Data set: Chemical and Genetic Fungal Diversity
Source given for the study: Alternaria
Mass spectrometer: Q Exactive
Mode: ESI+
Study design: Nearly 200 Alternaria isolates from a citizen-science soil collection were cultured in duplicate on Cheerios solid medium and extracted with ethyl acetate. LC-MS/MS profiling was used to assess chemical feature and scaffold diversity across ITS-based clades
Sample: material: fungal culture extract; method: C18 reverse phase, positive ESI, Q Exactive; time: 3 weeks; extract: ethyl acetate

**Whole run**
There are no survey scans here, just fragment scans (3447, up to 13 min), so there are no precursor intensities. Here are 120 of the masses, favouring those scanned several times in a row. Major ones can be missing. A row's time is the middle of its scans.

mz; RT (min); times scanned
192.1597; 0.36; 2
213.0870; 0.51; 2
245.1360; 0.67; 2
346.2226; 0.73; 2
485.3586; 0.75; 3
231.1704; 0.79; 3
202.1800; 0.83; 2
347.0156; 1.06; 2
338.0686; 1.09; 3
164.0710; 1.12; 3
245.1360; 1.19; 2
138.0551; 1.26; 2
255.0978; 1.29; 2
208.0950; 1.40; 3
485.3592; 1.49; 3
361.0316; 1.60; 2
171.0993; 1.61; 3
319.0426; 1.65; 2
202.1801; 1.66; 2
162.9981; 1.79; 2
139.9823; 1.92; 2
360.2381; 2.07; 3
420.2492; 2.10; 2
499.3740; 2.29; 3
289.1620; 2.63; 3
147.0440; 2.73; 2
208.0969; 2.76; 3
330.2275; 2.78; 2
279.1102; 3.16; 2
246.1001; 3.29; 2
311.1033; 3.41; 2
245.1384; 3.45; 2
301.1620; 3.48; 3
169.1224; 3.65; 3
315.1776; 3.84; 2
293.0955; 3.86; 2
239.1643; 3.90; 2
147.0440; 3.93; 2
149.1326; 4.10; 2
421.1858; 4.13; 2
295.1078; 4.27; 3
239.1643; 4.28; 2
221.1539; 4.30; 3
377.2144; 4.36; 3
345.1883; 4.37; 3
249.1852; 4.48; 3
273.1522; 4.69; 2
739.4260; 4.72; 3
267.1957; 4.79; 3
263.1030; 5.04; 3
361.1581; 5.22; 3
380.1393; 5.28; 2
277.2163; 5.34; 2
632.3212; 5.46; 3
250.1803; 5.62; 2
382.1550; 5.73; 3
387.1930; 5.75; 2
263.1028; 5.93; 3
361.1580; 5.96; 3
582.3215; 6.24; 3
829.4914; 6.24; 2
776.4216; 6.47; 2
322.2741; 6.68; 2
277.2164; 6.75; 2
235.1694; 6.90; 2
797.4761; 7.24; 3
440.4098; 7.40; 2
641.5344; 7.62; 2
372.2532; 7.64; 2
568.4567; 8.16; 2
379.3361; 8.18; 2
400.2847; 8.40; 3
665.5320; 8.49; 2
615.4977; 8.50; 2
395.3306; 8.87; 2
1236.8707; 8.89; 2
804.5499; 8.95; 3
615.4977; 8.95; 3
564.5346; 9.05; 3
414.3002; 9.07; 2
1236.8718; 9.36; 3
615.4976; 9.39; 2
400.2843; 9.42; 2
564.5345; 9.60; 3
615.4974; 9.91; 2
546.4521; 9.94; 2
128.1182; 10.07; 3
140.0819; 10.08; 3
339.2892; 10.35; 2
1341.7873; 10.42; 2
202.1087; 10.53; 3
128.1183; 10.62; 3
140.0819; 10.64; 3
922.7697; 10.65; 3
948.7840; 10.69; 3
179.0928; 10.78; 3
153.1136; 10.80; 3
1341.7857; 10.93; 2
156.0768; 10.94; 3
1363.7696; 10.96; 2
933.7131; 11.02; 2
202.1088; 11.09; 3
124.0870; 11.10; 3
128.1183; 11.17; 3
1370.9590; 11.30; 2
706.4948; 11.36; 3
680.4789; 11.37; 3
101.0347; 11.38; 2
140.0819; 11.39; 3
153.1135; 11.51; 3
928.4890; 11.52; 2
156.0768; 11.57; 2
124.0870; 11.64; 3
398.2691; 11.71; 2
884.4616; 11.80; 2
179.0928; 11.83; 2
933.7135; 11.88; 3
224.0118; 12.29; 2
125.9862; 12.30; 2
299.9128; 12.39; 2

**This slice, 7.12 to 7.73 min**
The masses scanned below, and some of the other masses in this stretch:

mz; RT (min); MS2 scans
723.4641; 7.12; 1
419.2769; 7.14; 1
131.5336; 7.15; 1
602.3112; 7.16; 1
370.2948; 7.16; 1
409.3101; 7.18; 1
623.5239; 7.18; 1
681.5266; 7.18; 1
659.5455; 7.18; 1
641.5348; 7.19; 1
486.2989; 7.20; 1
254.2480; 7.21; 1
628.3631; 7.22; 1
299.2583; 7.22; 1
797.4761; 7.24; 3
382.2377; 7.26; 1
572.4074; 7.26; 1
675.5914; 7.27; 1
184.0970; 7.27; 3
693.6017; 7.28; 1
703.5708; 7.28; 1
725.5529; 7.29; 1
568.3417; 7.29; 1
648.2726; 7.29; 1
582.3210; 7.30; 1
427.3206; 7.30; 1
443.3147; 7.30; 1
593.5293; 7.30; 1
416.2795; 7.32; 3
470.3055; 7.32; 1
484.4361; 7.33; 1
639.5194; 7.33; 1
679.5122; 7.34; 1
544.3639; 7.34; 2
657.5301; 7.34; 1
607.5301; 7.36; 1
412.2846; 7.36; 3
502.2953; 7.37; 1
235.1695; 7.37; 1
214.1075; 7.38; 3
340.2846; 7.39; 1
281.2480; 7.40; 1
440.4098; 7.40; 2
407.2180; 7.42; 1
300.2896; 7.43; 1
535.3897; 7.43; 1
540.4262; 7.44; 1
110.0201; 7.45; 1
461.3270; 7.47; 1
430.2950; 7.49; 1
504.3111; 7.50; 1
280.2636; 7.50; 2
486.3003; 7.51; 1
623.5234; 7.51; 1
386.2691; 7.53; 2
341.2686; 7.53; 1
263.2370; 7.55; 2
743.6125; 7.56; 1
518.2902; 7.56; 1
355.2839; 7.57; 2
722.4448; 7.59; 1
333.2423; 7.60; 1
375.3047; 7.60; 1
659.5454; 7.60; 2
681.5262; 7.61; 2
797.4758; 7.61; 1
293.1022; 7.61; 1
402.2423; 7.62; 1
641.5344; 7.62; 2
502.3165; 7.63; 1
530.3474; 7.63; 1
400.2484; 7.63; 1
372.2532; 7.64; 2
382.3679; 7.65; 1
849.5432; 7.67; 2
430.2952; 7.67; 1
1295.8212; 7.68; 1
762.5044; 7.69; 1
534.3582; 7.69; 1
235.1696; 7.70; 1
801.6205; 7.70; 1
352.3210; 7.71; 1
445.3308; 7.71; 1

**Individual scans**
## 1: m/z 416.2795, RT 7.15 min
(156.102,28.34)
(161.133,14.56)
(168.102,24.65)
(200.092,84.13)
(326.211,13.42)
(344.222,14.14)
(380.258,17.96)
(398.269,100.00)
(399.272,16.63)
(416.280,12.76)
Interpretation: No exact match. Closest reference: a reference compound, CCC(C)c1c(O)c(C(=O)C2C3C(C)CC(C)CC3C=CC2C2(C)OC2C)c(O)n1C ([M+H]+ 430.2952), shifted by -14.0157 (-CH2). 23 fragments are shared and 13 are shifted. That gives C25H37NO4 ([M+H]+). Reads as one CH2 fewer (demethylated form or lower homolog). The formula is firmer than the structure.
Peak formulas, by exact mass: 156.102 C8H14NO2+ | 161.133 C12H17+ | 168.102 C9H14NO2+ | 200.092 C9H14NO4+ | 326.211 C21H28NO2+ | 344.222 C21H30NO3+ | 380.258 C25H34NO2+ | 398.269 C25H36NO3+ | 416.280 precursor

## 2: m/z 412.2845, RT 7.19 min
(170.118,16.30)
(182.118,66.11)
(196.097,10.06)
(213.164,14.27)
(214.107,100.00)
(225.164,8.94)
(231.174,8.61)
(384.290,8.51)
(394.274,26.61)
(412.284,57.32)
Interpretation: The ion is C26H38NO3+. Confidence 0.99. Likely class: Prenol lipids.
Peak formulas, by exact mass: 170.118 C9H16NO2+ | 182.118 C10H16NO2+ | 196.097 C10H14NO3+ | 213.164 C16H21+ | 225.164 C17H21+ | 231.174 C16H23O+ | 384.290 C25H38NO2+ | 394.274 C26H36NO2+ | 412.284 precursor

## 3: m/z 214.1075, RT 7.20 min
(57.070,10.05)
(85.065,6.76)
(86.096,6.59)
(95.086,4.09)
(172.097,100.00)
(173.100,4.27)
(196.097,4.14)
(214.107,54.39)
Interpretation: The ion is C10H16NO4+. Confidence 1.00.
Peak formulas, by exact mass: 57.070 C4H9+ | 85.065 C5H9O+ | 86.096 C5H12N+ | 95.086 C7H11+ | 172.097 C8H14NO3+ | 196.097 C10H14NO3+ | 214.107 precursor

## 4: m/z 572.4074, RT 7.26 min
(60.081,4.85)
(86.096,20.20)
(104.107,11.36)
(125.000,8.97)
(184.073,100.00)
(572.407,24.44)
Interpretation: Tentatively the lipid LPC 23:2 or its isomer PC O-23:2 (C31H60NO7P, [M+H-H2O]+). Confidence 0.60.
Peak formulas, by exact mass: 60.081 C3H10N+ | 86.096 C5H12N+ | 104.107 C5H14NO+ | 125.000 C2H6O4P+ | 184.073 C5H15NO4P+ | 572.407 precursor

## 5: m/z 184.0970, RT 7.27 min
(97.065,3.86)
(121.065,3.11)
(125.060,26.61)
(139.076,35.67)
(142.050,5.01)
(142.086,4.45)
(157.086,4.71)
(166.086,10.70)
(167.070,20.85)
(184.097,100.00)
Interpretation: C9H14NO3+; most likely C9H13NO3 as [M+H]+. No structure assigned. Confidence 0.92.
Peak formulas, by exact mass: 97.065 C6H9O+ | 121.065 C8H9O+ | 125.060 C7H9O2+ | 139.076 C8H11O2+ | 142.050 C6H8NO3+ | 142.086 C7H12NO2+ | 157.086 C8H13O3+ | 166.086 C9H12NO2+ | 167.070 C9H11O3+ | 184.097 precursor
Candidates for C9H13NO3 [M+H]+, with the chance of each: 3-Aipta, CC(=O)C1=C(O)C(C(C)C)NC1=O (0.15) | something else (0.85)

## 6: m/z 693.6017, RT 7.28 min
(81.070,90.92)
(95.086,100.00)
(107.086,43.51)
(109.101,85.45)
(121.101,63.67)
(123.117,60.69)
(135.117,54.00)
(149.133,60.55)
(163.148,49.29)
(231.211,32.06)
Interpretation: Candidate ion formulas, none certain: C43H81O6+, score 0.65. Top candidate: [M+H]+ of C43H80O6. Under C43H81O6+: peaks explained: 231.211 C17H27+, 163.148 C12H19+, 149.133 C11H17+, 135.117 C10H15+, 123.117 C9H15+, 121.101 C9H13+, 109.101 C8H13+, 107.086 C8H11+, 95.086 C7H11+, 81.070 C6H9+.

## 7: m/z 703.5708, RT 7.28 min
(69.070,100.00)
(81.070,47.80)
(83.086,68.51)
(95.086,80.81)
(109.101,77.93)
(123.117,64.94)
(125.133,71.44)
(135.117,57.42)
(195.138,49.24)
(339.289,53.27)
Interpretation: Candidate ion formulas, none certain: C40H79O9+, score 0.54. Top candidate: [M+H]+ of C40H78O9. Under C40H79O9+: peaks explained: 339.289 C21H39O3+, 195.138 C12H19O2+, 135.117 C10H15+, 125.133 C9H17+, 123.117 C9H15+, 109.101 C8H13+, 95.086 C7H11+, 83.086 C6H11+, 81.070 C6H9+, 69.070 C5H9+.

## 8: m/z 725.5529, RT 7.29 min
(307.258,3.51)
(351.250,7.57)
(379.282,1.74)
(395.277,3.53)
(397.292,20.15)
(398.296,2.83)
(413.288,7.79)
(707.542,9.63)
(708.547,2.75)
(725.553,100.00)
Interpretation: Precursor loses H2O to 707.542.

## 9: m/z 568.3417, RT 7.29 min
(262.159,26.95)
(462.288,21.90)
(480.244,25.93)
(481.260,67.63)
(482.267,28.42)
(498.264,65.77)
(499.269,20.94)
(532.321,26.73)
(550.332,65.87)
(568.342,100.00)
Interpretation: Precursor loses H2O to 550.332, 2 H2O to 532.321.

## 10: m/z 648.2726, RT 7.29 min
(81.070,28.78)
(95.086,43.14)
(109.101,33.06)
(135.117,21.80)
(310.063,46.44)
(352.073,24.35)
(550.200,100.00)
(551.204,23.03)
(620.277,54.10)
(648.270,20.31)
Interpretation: Precursor loses CO to 620.277. Candidate ion formulas, none certain: C36H43NO8P+, score 0.58. Top candidate: [M+H]+ of C36H42NO8P. Under C36H43NO8P+: assigned product ions: 620.277 C35H43NO7P+, 550.200 C30H33NO7P+, 352.073 C19H15NO4P+, 310.063 C17H13NO3P+, 135.117 C10H15+, 109.101 C8H13+, 95.086 C7H11+, 81.070 C6H9+.

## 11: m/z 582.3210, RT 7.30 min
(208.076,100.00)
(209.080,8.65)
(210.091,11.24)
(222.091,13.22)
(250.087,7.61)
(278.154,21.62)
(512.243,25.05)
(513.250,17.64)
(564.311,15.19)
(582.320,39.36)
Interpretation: Ion formula probably C37H44NO5+. This scan alone may not settle the call. Confidence 0.80.
Peak formulas, by exact mass: 208.076 C14H10NO+ | 210.091 C14H12NO+ | 222.091 C15H12NO+ | 250.087 C16H12NO2+ | 278.154 C19H20NO+ | 512.243 C32H34NO5+ | 513.250 C32H35NO5+• | 564.311 C37H42NO4+ | 582.320 precursor

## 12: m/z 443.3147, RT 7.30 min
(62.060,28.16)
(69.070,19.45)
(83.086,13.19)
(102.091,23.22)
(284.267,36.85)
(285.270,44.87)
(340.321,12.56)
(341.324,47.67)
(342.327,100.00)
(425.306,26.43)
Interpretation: Ion formula probably C28H43O4+. This scan alone may not settle the call. Confidence 0.77.
Peak formulas, by exact mass: 69.070 C5H9+ | 83.086 C6H11+ | 342.327 C25H42+• | 425.306 C28H41O3+

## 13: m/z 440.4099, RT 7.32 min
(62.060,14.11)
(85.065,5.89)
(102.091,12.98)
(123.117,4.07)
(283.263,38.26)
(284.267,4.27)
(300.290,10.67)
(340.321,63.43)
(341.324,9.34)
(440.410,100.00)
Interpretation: C27H54NO3+; most likely C27H53NO3 as [M+H]+. No structure assigned. Confidence 0.98. Likely class: Fatty Acyls.
Peak formulas, by exact mass: 62.060 C2H8NO+ | 85.065 C5H9O+ | 102.091 C5H12NO+ | 123.117 C9H15+ | 283.263 C18H35O2+ | 300.290 C18H38NO2+ | 340.321 C21H42NO2+ | 440.410 precursor
Candidates for C27H53NO3 [M+H]+, with the chance of each: CCCCCCCCCCCCCCCC(=O)OCCN1C(C)(C)CC(O)CC1(C)C (in silico) (0.20) | something else (0.80)

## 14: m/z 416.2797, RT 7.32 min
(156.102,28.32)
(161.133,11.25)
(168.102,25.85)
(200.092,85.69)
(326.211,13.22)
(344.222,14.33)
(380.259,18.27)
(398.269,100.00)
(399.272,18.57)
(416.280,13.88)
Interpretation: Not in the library, but it fragments like a known compound (CCC(C)c1c(O)c(C(=O)C2C3C(C)CC(C)CC3C=CC2C2(C)OC2C)c(O)n1C) offset by -14.0157 = -CH2. (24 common, 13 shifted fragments) Likely C25H37NO4, observed as [M+H]+. Most simply one CH2 fewer (demethylated form or lower homolog), position undetermined. The scaffold is a hypothesis.
Peak formulas, by exact mass: 156.102 C8H14NO2+ | 161.133 C12H17+ | 168.102 C9H14NO2+ | 200.092 C9H14NO4+ | 326.211 C21H28NO2+ | 344.222 C21H30NO3+ | 380.259 C25H34NO2+ | 398.269 C25H36NO3+ | 416.280 precursor

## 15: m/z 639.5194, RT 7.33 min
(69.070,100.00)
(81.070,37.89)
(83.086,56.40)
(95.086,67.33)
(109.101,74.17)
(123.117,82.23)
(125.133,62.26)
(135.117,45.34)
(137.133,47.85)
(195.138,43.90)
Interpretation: Candidate ion formulas, none certain: C38H71O7+, score 0.87. Top candidate: [M+H]+ of C38H70O7. Under C38H71O7+: assigned ions: 195.138 C12H19O2+, 137.133 C10H17+, 135.117 C10H15+, 125.133 C9H17+, 123.117 C9H15+, 109.101 C8H13+, 95.086 C7H11+, 83.086 C6H11+, 81.070 C6H9+, 69.070 C5H9+.

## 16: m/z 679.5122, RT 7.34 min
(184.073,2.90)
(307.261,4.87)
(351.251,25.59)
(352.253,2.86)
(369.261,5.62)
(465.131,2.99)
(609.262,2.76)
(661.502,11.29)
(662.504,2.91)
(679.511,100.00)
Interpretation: Tentatively the lipid MG 16:1 (C19H36O4, [2M+Na]+). Another ion of the same compound would help confirm this. Confidence 0.63.
Peak formulas, by exact mass: 307.261 C18H36NaO2+ | 351.251 C19H36NaO4+ | 369.261 C19H38NaO5+ | 661.502 C38H70NaO7+ | 679.511 precursor

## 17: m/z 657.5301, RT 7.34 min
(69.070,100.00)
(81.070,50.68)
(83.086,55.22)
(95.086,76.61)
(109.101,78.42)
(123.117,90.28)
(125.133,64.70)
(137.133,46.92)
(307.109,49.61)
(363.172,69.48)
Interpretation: Comes out with scan 16, and the two masses fit one molecule, C19H36O4, as [2M+Na]+ there and [2M+H]+ here. Probably MG 16:1, C19H36O4, as [2M+H]+. Another ion of the same compound would help confirm this. Confidence 0.78.
Peak formulas, by exact mass: 69.070 C5H9+ | 81.070 C6H9+ | 83.086 C6H11+ | 95.086 C7H11+ | 109.101 C8H13+ | 123.117 C9H15+ | 125.133 C9H17+ | 137.133 C10H17+

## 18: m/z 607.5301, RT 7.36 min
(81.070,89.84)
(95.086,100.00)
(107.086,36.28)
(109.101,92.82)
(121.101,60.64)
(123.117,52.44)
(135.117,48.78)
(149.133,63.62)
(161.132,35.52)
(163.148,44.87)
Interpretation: Ion formula probably C38H71O5+. Confidence 0.63.
Peak formulas, by exact mass: 81.070 C6H9+ | 95.086 C7H11+ | 107.086 C8H11+ | 109.101 C8H13+ | 121.101 C9H13+ | 123.117 C9H15+ | 135.117 C10H15+ | 149.133 C11H17+ | 161.132 C12H17+ | 163.148 C12H19+

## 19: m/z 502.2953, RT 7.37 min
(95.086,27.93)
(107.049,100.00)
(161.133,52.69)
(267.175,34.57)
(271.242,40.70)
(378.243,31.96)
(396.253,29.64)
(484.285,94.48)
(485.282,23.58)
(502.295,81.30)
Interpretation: The ion is C32H40NO4+. Confidence 0.99.
Peak formulas, by exact mass: 95.086 C7H11+ | 107.049 C7H7O+ | 161.133 C12H17+ | 267.175 C19H23O+ | 271.242 C20H31+ | 378.243 C25H32NO2+ | 396.253 C25H34NO3+ | 484.285 C32H38NO3+ | 502.295 precursor

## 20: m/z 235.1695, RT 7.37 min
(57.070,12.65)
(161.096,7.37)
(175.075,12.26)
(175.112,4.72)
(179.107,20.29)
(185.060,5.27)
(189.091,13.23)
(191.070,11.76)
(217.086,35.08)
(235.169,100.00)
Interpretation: C15H23O2+; most likely C15H22O2 as [M+H]+. No structure assigned.

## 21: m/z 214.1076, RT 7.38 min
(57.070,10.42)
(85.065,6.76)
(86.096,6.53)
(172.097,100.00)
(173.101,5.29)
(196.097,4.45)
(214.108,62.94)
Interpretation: The ion is C10H16NO4+. Confidence 1.00.
Peak formulas, by exact mass: 57.070 C4H9+ | 85.065 C5H9O+ | 86.096 C5H12N+ | 172.097 C8H14NO3+ | 196.097 C10H14NO3+ | 214.108 precursor

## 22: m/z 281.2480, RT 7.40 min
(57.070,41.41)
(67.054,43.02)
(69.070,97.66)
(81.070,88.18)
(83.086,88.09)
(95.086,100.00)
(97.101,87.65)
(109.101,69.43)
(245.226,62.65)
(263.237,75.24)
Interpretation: [M+H]+ of FA 18:2, C18H32O2; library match, given at the level the spectrum supports. Compound class: fatty acid.
Peak formulas, by exact mass: 57.070 C4H9+ | 67.054 C5H7+ | 69.070 C5H9+ | 81.070 C6H9+ | 83.086 C6H11+ | 95.086 C7H11+ | 97.101 C7H13+ | 109.101 C8H13+ | 245.226 C18H29+ | 263.237 C18H31O+

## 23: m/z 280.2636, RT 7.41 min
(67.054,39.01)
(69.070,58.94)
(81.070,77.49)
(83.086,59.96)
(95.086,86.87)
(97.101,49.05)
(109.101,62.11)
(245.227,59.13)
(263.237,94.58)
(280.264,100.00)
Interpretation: The ion is C18H34NO+. Confidence 1.00. Likely class: Fatty Acyls.
Peak formulas, by exact mass: 67.054 C5H7+ | 69.070 C5H9+ | 81.070 C6H9+ | 83.086 C6H11+ | 95.086 C7H11+ | 97.101 C7H13+ | 109.101 C8H13+ | 245.227 C18H29+ | 263.237 C18H31O+ | 280.264 precursor

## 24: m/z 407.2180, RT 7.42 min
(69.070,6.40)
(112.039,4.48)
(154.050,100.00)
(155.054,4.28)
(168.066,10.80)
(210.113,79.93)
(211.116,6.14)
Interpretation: By mass alone: 168.066 C8H10NO3+, 154.050 C7H8NO3+, 69.070 C5H9+. Candidate ion formulas, none certain: C21H31N2O6+, score 0.42.

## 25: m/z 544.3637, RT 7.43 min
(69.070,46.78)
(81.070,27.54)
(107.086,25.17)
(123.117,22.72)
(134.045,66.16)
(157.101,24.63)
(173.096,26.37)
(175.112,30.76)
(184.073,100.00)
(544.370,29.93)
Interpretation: Candidate ion formulas, none certain: C32H50NO6+, score 0.76. Under C32H50NO6+: assigned ions: 175.112 C12H15O+, 173.096 C12H13O+, 157.101 C12H13+, 123.117 C9H15+, 107.086 C8H11+, 81.070 C6H9+, 69.070 C5H9+.

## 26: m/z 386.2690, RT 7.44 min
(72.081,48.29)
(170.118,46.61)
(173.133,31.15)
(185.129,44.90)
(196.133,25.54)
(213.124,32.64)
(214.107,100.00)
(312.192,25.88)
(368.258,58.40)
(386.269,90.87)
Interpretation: C24H36NO3+; most likely C24H35NO3 as [M+H]+. No structure assigned. Confidence 0.88.
Peak formulas, by exact mass: 72.081 C4H10N+ | 170.118 C9H16NO2+ | 173.133 C13H17+ | 196.133 C11H18NO2+ | 368.258 C24H34NO2+ | 386.269 precursor

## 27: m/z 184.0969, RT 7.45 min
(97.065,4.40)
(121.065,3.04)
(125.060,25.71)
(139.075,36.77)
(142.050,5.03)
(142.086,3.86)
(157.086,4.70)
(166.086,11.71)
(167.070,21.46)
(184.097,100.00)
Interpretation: C9H14NO3+; most likely C9H13NO3 as [M+H]+. No structure assigned. Confidence 0.92.
Peak formulas, by exact mass: 97.065 C6H9O+ | 121.065 C8H9O+ | 125.060 C7H9O2+ | 139.075 C8H11O2+ | 142.050 C6H8NO3+ | 142.086 C7H12NO2+ | 157.086 C8H13O3+ | 166.086 C9H12NO2+ | 167.070 C9H11O3+ | 184.097 precursor
Candidates for C9H13NO3 [M+H]+, with the chance of each: 3-Aipta, CC(=O)C1=C(O)C(C(C)C)NC1=O (0.15) | something else (0.85)

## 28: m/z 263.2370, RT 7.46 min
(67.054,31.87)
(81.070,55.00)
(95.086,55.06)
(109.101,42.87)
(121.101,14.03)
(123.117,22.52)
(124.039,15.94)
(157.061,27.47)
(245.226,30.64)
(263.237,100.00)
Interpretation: The ion is C18H31O+. Confidence 1.00. Likely class: Fatty Acyls. May be an in-source fragment.
Peak formulas, by exact mass: 67.054 C5H7+ | 81.070 C6H9+ | 95.086 C7H11+ | 109.101 C8H13+ | 121.101 C9H13+ | 123.117 C9H15+ | 245.226 C18H29+ | 263.237 precursor

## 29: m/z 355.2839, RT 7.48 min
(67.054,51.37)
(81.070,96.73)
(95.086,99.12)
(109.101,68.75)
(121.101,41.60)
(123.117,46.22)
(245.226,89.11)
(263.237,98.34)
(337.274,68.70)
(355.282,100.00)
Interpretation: MG 18:2, C21H38O4, [M+H]+ (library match). Double-bond position and branching are not determined. Class: monoacylglycerol.
Peak formulas, by exact mass: 81.070 C6H9+ | 95.086 C7H11+ | 109.101 C8H13+ | 121.101 C9H13+ | 123.117 C9H15+ | 245.226 C18H29+ | 263.237 C18H31O+ | 337.274 C21H37O3+ | 355.282 precursor

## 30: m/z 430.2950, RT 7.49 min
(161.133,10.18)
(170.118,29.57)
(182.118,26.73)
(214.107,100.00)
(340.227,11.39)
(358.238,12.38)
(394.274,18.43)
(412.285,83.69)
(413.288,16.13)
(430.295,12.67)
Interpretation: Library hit: CCC(C)c1c(O)c(C(=O)C2C3C(C)CC(C)CC3C=CC2C2(C)OC2C)c(O)n1C; C26H39NO4; [M+H]+. A positional isomer or stereoisomer could give the same spectrum.
Peak formulas, by exact mass: 161.133 C12H17+ | 170.118 C9H16NO2+ (piece *c1c(O)c(C(C)CC)n(C)c1O) | 182.118 C10H16NO2+ | 214.107 C10H16NO4+ | 340.227 C22H30NO2+ | 358.238 C22H32NO3+ (piece *C1C=CC2CC(C)CC(C)C2C1C(=O)c1c(O)c(C(C)CC)n(C)c1O) | 394.274 C26H36NO2+ | 412.285 C26H38NO3+ | 430.295 precursor

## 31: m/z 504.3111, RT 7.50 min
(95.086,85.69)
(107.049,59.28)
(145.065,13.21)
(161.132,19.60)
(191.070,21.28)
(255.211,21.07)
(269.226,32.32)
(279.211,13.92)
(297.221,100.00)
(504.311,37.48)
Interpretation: The ion is C32H42NO4+. Confidence 0.99.
Peak formulas, by exact mass: 95.086 C7H11+ | 107.049 C7H7O+ | 145.065 C10H9O+ | 161.132 C12H17+ | 191.070 C11H11O3+ | 255.211 C19H27+ | 269.226 C20H29+ | 279.211 C21H27+ | 297.221 C21H29O+ | 504.311 precursor

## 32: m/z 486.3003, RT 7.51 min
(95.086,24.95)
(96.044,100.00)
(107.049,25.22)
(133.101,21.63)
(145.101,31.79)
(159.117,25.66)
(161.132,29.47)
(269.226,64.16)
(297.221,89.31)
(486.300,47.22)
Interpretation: The ion is C32H40NO3+. Another ion of the same compound would help confirm this. Confidence 0.97.
Peak formulas, by exact mass: 95.086 C7H11+ | 96.044 C5H6NO+ | 107.049 C7H7O+ | 133.101 C10H13+ | 145.101 C11H13+ | 159.117 C12H15+ | 161.132 C12H17+ | 269.226 C20H29+ | 297.221 C21H29O+ | 486.300 precursor

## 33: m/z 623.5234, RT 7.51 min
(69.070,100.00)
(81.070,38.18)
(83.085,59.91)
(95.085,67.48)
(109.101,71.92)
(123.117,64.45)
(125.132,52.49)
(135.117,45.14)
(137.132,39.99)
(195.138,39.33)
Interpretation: The ion is best explained as C38H71O6+.
Peak formulas, by exact mass: 69.070 C5H9+ | 81.070 C6H9+ | 83.085 C6H11+ | 95.085 C7H11+ | 109.101 C8H13+ | 123.117 C9H15+ | 125.132 C9H17+ | 135.117 C10H15+ | 137.132 C10H17+ | 195.138 C12H19O2+

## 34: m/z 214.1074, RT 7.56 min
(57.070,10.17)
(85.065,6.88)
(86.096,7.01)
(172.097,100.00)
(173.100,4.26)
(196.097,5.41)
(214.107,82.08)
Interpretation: The ion is C10H16NO4+. Confidence 1.00.
Peak formulas, by exact mass: 57.070 C4H9+ | 85.065 C5H9O+ | 86.096 C5H12N+ | 172.097 C8H14NO3+ | 196.097 C10H14NO3+ | 214.107 precursor

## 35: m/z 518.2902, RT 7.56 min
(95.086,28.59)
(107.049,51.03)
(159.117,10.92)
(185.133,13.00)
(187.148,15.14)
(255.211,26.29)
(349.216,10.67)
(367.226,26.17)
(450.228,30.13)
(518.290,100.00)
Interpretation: The ion is C32H40NO5+. Confidence 0.93.
Peak formulas, by exact mass: 95.086 C7H11+ | 107.049 C7H7O+ | 159.117 C12H15+ | 185.133 C14H17+ | 187.148 C14H19+ | 255.211 C19H27+ | 349.216 C24H29O2+ | 367.226 C24H31O3+ | 450.228 C27H32NO5+ | 518.290 precursor

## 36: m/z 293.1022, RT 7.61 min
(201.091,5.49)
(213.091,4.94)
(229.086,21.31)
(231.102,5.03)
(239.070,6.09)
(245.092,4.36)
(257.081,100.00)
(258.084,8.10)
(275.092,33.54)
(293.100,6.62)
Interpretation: C15H16O6, [M+H]+: Altenuene or an isomer (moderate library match). COc1cc(O)c2c(c1)C1=CC(O)C(O)CC1(C)OC2=O. Class: Benzopyrans.
Peak formulas, by exact mass: 201.091 C13H13O2+ | 213.091 C14H13O2+ | 229.086 C14H13O3+ | 231.102 C14H15O3+ | 239.070 C15H11O3+ | 257.081 C15H13O4+ | 275.092 C15H15O5+ | 293.100 precursor

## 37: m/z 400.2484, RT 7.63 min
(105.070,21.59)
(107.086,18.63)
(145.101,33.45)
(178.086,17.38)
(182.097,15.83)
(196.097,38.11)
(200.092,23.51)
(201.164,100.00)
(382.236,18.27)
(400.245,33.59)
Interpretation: Formula C24H33NO4, ion [M+H]+. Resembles Altersetin (CC=CC=CC1C=CC2CC(C)CCC2C1(C)C(O)=C1C(=O)C(C(C)O)N=C1O) but not peak for peak; possibly an isomer. Could also be CC=CC=CC1C=CC2CC(C)CCC2C1(C)C(=O)c1c(O)[nH]c(C(C)O)c1O. Compound class: Organoheterocyclic compounds / Pyrrolines.
Peak formulas, by exact mass: 105.070 C8H9+ | 107.086 C8H11+ | 145.101 C11H13+ | 178.086 C10H12NO2+ | 196.097 C10H14NO3+ | 201.164 C15H21+ | 400.245 precursor

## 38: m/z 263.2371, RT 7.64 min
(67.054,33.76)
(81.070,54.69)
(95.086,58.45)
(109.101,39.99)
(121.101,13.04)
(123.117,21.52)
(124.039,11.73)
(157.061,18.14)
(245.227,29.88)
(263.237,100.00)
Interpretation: The ion is C18H31O+. Confidence 1.00. Likely class: Fatty Acyls. May be an in-source fragment.
Peak formulas, by exact mass: 67.054 C5H7+ | 81.070 C6H9+ | 95.086 C7H11+ | 109.101 C8H13+ | 121.101 C9H13+ | 123.117 C9H15+ | 245.227 C18H29+ | 263.237 precursor

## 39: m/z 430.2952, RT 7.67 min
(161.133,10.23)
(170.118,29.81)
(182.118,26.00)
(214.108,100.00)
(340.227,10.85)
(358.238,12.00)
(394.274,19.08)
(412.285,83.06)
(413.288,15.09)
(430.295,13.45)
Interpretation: Level 2: C26H39NO4 | [M+H]+ | CCC(C)c1c(O)c(C(=O)C2C3C(C)CC(C)CC3C=CC2C2(C)OC2C)c(O)n1C.
Peak formulas, by exact mass: 161.133 C12H17+ | 170.118 C9H16NO2+ (piece *c1c(O)c(C(C)CC)n(C)c1O) | 182.118 C10H16NO2+ | 214.108 C10H16NO4+ | 340.227 C22H30NO2+ | 358.238 C22H32NO3+ (piece *C1C=CC2CC(C)CC(C)C2C1C(=O)c1c(O)c(C(C)CC)n(C)c1O) | 394.274 C26H36NO2+ | 412.285 C26H38NO3+ | 430.295 precursor

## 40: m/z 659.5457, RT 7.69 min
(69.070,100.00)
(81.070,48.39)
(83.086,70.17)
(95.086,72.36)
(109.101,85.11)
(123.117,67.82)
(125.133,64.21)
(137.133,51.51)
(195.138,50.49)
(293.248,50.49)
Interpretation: Best formula C38H74O8 as [M+H]+; not identified further.
Peak formulas, by exact mass: 69.070 C5H9+ | 81.070 C6H9+ | 83.086 C6H11+ | 95.086 C7H11+ | 109.101 C8H13+ | 123.117 C9H15+ | 125.133 C9H17+ | 137.133 C10H17+ | 195.138 C12H19O2+ | 293.248 C19H33O2+

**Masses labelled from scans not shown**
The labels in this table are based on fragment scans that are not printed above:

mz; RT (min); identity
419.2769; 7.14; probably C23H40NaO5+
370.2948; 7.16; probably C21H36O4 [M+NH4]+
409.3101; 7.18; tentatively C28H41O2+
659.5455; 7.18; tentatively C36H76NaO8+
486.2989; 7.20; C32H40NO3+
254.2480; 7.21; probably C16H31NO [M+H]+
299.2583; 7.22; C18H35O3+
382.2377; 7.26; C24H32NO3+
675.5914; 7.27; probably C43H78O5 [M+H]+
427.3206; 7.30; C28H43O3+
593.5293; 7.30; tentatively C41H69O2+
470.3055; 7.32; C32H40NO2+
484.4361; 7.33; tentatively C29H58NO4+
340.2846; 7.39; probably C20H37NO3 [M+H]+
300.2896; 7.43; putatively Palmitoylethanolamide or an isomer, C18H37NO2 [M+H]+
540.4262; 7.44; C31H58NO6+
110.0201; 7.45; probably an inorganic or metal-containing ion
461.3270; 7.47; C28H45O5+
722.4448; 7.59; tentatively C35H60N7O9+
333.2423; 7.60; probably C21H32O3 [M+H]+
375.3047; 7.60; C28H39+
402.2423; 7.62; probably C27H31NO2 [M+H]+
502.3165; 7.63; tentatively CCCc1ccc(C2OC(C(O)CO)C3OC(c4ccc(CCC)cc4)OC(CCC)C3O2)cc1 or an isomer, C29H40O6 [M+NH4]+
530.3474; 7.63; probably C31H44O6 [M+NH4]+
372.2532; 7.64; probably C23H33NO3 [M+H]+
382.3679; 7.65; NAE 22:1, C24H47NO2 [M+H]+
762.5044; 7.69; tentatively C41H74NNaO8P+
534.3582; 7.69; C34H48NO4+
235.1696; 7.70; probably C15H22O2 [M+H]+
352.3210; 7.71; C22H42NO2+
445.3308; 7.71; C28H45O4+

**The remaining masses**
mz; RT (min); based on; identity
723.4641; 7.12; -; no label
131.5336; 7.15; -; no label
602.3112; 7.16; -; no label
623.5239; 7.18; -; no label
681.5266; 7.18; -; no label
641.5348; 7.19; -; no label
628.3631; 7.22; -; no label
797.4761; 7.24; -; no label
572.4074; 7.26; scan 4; tentatively LPC 23:2 or its isomer PC O-23:2, C31H60NO7P [M+H-H2O]+
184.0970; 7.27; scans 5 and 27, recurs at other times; probably C9H13NO3 [M+H]+ (perhaps background, or a peak's tail)
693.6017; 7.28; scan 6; no label
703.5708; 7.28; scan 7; no label
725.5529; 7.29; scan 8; no label
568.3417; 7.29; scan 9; no label
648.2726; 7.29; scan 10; no label
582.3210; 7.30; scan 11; tentatively C37H44NO5+
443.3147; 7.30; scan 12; tentatively C28H43O4+
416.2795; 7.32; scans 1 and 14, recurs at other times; probably C25H37NO4 [M+H]+ (perhaps background, or a peak's tail)
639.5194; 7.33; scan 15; no label
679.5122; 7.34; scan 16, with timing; probably [2M+Na]+ of the molecule that gives 657.5301 (likely MG 16:1)
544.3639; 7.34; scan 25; no label
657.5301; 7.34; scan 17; likely MG 16:1, C19H36O4 [2M+H]+
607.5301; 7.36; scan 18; tentatively C38H71O5+
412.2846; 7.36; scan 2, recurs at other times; C26H38NO3+ (perhaps background, or a peak's tail)
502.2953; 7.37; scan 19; C32H40NO4+
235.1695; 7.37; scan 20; probably C15H22O2 [M+H]+
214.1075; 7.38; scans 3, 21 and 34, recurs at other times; C10H16NO4+ (perhaps background, or a peak's tail)
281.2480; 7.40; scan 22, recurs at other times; putatively FA 18:2, C18H32O2 [M+H]+ (perhaps background, or a peak's tail)
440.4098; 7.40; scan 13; probably C27H53NO3 [M+H]+
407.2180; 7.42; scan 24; no label
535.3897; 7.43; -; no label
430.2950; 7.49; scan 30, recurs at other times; putatively CCC(C)c1c(O)c(C(=O)C2C3C(C)CC(C)CC3C=CC2C2(C)OC2C)c(O)n1C, C26H39NO4 [M+H]+ (perhaps background, or a peak's tail)
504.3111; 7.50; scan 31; C32H42NO4+
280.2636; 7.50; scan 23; C18H34NO+
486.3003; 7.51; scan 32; probably C32H40NO3+
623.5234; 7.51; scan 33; C38H71O6+
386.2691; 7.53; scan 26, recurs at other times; probably C24H35NO3 [M+H]+ (perhaps background, or a peak's tail)
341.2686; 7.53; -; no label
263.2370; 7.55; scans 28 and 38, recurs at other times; C18H31O+ (perhaps background, or a peak's tail)
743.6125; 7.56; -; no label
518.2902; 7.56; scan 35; C32H40NO5+
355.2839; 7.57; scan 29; putatively MG 18:2, C21H38O4 [M+H]+
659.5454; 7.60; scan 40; probably C38H74O8 [M+H]+
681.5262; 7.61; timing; probably [M+Na]+ of the molecule that gives 659.5454 (C38H74O8)
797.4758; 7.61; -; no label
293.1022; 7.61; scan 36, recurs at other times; tentatively Altenuene or an isomer, C15H16O6 [M+H]+ (perhaps background, or a peak's tail)
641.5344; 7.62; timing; probably [M+H-H2O]+ of the molecule that gives 659.5454 (C38H74O8)
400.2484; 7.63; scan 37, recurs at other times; tentatively Altersetin or an isomer, C24H33NO4 [M+H]+ (perhaps background, or a peak's tail)
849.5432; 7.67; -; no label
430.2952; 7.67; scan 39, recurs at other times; putatively CCC(C)c1c(O)c(C(=O)C2C3C(C)CC(C)CC3C=CC2C2(C)OC2C)c(O)n1C, C26H39NO4 [M+H]+ (perhaps background, or a peak's tail)
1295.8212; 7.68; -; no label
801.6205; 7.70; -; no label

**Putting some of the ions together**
- At 7.34 min, 2 masses probably come from one molecule, likely MG 16:1 (C19H36O4): 657.5301 [2M+H]+ and 679.5122 [2M+Na]+.
- At 7.60 min, 3 masses probably come from one molecule, C38H74O8: 659.5454 [M+H]+, 681.5262 [M+Na]+ and 641.5344 [M+H-H2O]+.